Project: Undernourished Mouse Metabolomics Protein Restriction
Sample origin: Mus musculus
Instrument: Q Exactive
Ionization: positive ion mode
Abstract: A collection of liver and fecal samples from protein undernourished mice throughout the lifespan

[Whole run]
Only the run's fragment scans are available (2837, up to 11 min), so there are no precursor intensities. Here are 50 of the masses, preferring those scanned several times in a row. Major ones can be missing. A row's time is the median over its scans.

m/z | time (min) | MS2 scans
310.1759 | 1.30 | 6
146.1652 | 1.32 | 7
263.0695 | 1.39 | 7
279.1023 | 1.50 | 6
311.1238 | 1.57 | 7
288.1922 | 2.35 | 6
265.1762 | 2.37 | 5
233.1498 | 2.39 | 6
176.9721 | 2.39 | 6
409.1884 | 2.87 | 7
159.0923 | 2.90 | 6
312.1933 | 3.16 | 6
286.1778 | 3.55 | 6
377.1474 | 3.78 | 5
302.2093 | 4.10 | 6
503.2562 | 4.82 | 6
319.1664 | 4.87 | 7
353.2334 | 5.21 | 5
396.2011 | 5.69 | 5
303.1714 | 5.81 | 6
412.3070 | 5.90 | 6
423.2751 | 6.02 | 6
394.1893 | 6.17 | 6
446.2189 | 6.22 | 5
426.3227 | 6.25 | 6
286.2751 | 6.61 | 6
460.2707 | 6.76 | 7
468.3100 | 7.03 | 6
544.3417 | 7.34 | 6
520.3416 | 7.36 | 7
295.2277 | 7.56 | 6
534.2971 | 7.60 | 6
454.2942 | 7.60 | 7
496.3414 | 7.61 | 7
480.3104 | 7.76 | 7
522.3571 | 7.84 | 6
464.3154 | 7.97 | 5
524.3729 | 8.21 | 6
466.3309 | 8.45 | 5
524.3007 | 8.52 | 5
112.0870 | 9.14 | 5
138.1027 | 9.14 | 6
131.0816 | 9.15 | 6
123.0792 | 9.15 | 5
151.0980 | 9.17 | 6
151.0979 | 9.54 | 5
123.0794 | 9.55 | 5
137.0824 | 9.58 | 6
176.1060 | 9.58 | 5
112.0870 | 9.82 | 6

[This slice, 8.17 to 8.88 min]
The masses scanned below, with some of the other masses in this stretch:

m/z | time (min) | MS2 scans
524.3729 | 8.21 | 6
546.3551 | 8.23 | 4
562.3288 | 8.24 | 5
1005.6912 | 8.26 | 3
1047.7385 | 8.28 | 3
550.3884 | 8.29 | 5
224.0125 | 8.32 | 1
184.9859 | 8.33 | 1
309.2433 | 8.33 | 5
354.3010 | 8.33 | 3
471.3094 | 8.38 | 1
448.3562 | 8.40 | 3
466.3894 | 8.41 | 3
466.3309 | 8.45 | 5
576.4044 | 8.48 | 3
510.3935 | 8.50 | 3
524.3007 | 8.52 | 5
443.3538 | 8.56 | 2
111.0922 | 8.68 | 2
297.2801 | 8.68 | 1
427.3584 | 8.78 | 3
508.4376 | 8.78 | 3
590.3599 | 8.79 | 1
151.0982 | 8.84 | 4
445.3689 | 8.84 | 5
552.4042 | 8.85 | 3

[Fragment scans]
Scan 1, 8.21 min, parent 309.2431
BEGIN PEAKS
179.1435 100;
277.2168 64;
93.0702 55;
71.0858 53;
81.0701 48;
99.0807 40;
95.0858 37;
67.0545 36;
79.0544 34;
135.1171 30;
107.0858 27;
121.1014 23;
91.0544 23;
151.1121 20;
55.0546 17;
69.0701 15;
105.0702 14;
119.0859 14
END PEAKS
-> Tentatively the lipid FA 18:3;O methyl ester (C19H32O3, [M+H]+). Estimated probability 0.65.
Assigned peaks:
- 277.2168 C18H29O2+ loss of CH4O
- 179.1435 C12H19O+
- 151.1121 C10H15O+
- 135.1171 C10H15+
- 121.1014 C9H13+
- 119.0859 C9H11+
- 107.0858 C8H11+
- 105.0702 C8H9+
- 99.0807 C6H11O+
- 95.0858 C7H11+
- 93.0702 C7H9+
- 91.0544 C7H7+
- 81.0701 C6H9+
- 79.0544 C6H7+
- 71.0858 C5H11+
- 69.0701 C5H9+
- 67.0545 C5H7+
- 55.0546 C4H7+

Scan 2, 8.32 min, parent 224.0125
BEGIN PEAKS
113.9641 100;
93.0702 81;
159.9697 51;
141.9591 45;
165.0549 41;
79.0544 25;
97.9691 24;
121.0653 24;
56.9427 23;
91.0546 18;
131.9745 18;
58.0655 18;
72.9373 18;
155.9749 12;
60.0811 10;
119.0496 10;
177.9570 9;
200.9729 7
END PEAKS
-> Likely inorganic or metal-containing ion. Estimated probability 0.80.

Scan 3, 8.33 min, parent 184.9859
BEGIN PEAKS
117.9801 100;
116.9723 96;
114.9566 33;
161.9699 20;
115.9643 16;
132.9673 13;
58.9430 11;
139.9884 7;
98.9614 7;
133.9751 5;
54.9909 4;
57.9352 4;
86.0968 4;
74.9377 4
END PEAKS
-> Likely inorganic or metal-containing ion. Estimated probability 0.80.

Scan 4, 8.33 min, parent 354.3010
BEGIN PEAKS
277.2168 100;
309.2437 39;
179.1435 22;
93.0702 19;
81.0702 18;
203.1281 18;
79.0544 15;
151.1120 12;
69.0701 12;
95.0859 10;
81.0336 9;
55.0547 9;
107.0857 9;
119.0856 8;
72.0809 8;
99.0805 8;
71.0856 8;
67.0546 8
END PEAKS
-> Ion C21H40NO3+, likely [M+NH4]+ of C21H36O3; structure open. Estimated probability 0.73.
Ranked candidates for C21H36O3 [M+NH4]+:
- CCCCCc1ccc(CCCCCCCCCCCC(=O)O)o1 (in silico) 0.07
- propan-2-yl 9-(5-pentylfuran-2-yl)nonanoate, CCCCCc1ccc(CCCCCCCCC(=O)OC(C)C)o1 0.07
- none of these 0.86
Assigned peaks:
- 309.2437 C19H33O3+ loss of C2H7N
- 277.2168 C18H29O2+
- 179.1435 C12H19O+
- 151.1120 C10H15O+
- 119.0856 C9H11+
- 107.0857 C8H11+
- 99.0805 C6H11O+
- 95.0859 C7H11+
- 93.0702 C7H9+
- 81.0702 C6H9+
- 81.0336 C5H5O+
- 79.0544 C6H7+
- 71.0856 C5H11+
- 69.0701 C5H9+
- 67.0546 C5H7+
- 55.0547 C4H7+

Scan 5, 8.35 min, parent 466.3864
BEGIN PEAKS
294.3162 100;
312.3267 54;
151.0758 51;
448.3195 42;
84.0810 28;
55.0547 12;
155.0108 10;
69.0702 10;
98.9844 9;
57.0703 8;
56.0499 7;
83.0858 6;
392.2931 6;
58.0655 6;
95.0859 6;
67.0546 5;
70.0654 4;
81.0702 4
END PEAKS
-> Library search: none. No formula scored well. Small ions: 95.0859 C7H11+, 84.0810 C5H10N+, 83.0858 C6H11+, 69.0702 C5H9+, 67.0546 C5H7+, 58.0655 C3H8N+, 57.0703 C4H9+, 56.0499 C3H6N+, 55.0547 C4H7+.

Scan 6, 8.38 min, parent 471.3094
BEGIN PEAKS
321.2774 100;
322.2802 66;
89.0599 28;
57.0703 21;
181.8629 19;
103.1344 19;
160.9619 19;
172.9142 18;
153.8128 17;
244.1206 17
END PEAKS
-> Best ion formula, uncertain: C24H48KO6+. This ion alone may not settle the call.

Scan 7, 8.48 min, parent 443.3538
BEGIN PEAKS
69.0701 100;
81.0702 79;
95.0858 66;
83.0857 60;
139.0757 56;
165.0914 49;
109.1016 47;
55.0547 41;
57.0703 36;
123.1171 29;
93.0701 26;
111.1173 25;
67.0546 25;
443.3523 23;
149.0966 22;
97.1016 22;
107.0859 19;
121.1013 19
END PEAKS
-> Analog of FA 22:1; mass difference +104.0262, +C7H4O. Formula C29H46O3, [M+H]+. Treat the relationship as a lead only.
Assigned peaks:
- 443.3523 precursor
- 123.1171 C9H15+
- 121.1013 C9H13+
- 111.1173 C8H15+
- 109.1016 C8H13+
- 107.0859 C8H11+
- 97.1016 C7H13+
- 95.0858 C7H11+
- 93.0701 C7H9+
- 83.0857 C6H11+
- 81.0702 C6H9+
- 69.0701 C5H9+
- 67.0546 C5H7+
- 57.0703 C4H9+
- 55.0547 C4H7+

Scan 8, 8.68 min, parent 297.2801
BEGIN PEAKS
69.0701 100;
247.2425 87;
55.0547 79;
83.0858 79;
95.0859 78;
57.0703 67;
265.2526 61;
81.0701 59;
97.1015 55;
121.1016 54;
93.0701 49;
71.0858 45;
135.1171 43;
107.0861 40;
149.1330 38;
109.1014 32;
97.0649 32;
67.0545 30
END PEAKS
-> Tentatively the lipid FA 18:1 methyl ester (C19H36O2, [M+H]+). Estimated probability 0.65.
Assigned peaks:
- 265.2526 C18H33O+ loss of CH4O
- 247.2425 C18H31+
- 149.1330 C11H17+
- 135.1171 C10H15+
- 121.1016 C9H13+
- 109.1014 C8H13+
- 107.0861 C8H11+
- 97.1015 C7H13+
- 97.0649 C6H9O+
- 95.0859 C7H11+
- 93.0701 C7H9+
- 83.0858 C6H11+
- 81.0701 C6H9+
- 71.0858 C5H11+
- 69.0701 C5H9+
- 67.0545 C5H7+
- 57.0703 C4H9+
- 55.0547 C4H7+

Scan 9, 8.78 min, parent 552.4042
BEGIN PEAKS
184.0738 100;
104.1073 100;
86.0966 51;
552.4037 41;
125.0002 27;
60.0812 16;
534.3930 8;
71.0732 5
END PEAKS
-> Fragments are those of a lysophosphatidylcholine. Mass fits LPC 20:0, C28H58NO7P, as [M+H]+.
Assigned peaks:
- 552.4037 precursor
- 534.3930 C28H57NO6P+ loss of H2O
- 184.0738 C5H15NO4P+
- 125.0002 C2H6O4P+
- 104.1073 C5H14NO+
- 86.0966 C5H12N+
- 60.0812 C3H10N+

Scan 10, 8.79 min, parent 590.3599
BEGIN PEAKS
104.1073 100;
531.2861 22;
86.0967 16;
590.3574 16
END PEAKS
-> Appears at about the same time as scan 9, and together they fit one molecule, C28H58NO7P, as [M+H]+ there and [M+K]+ here. Likely the lipid PC O-20:0 (C28H58NO7P, [M+K]+). This ion alone may not settle the call. Estimated probability 0.77.
Assigned peaks:
- 590.3574 precursor
- 531.2861 C25H49KO7P+ loss of C3H9N
- 104.1073 C5H14NO+
- 86.0967 C5H12N+

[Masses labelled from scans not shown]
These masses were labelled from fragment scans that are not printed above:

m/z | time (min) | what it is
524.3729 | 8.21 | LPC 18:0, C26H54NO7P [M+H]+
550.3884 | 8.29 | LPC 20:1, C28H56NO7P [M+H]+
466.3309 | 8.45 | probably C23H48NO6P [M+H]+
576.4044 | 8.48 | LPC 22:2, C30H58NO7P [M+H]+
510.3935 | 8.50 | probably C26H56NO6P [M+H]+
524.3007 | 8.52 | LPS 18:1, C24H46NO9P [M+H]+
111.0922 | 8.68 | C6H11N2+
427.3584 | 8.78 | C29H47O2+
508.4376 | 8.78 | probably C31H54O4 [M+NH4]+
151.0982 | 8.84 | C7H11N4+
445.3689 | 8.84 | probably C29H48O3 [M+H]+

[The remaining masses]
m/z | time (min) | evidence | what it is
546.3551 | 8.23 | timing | probably [M+Na]+ of the molecule that gives 524.3729 (LPC 18:0)
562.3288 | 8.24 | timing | probably [M+K]+ of the molecule that gives 524.3729 (LPC 18:0)
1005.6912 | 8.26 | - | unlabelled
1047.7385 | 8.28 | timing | probably [2M+H]+ of the molecule that gives 524.3729 (LPC 18:0)
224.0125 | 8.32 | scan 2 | probably an inorganic or metal-containing ion
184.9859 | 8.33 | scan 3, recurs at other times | probably an inorganic or metal-containing ion (perhaps background, or a peak's tail)
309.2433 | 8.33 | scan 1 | tentatively FA 18:3;O methyl ester, C19H32O3 [M+H]+
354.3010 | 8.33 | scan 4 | probably C21H36O3 [M+NH4]+
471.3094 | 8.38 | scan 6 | tentatively C24H48KO6+
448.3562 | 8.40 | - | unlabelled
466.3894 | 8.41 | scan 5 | unlabelled
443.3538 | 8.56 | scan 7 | probably C29H46O3 [M+H]+
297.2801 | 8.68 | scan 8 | tentatively FA 18:1 methyl ester, C19H36O2 [M+H]+
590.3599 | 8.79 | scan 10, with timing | probably [M+K]+ of the molecule that gives 552.4042 (LPC 20:0)
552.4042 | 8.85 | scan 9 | LPC 20:0, C28H58NO7P [M+H]+

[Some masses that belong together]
- At 8.21 min, 4 masses probably come from one molecule, LPC 18:0 (C26H54NO7P): 524.3729 [M+H]+, 546.3551 [M+Na]+, 562.3288 [M+K]+ and 1047.7385 [2M+H]+.
- At 8.85 min, 2 masses probably come from one molecule, LPC 20:0 (C28H58NO7P): 552.4042 [M+H]+ and 590.3599 [M+K]+.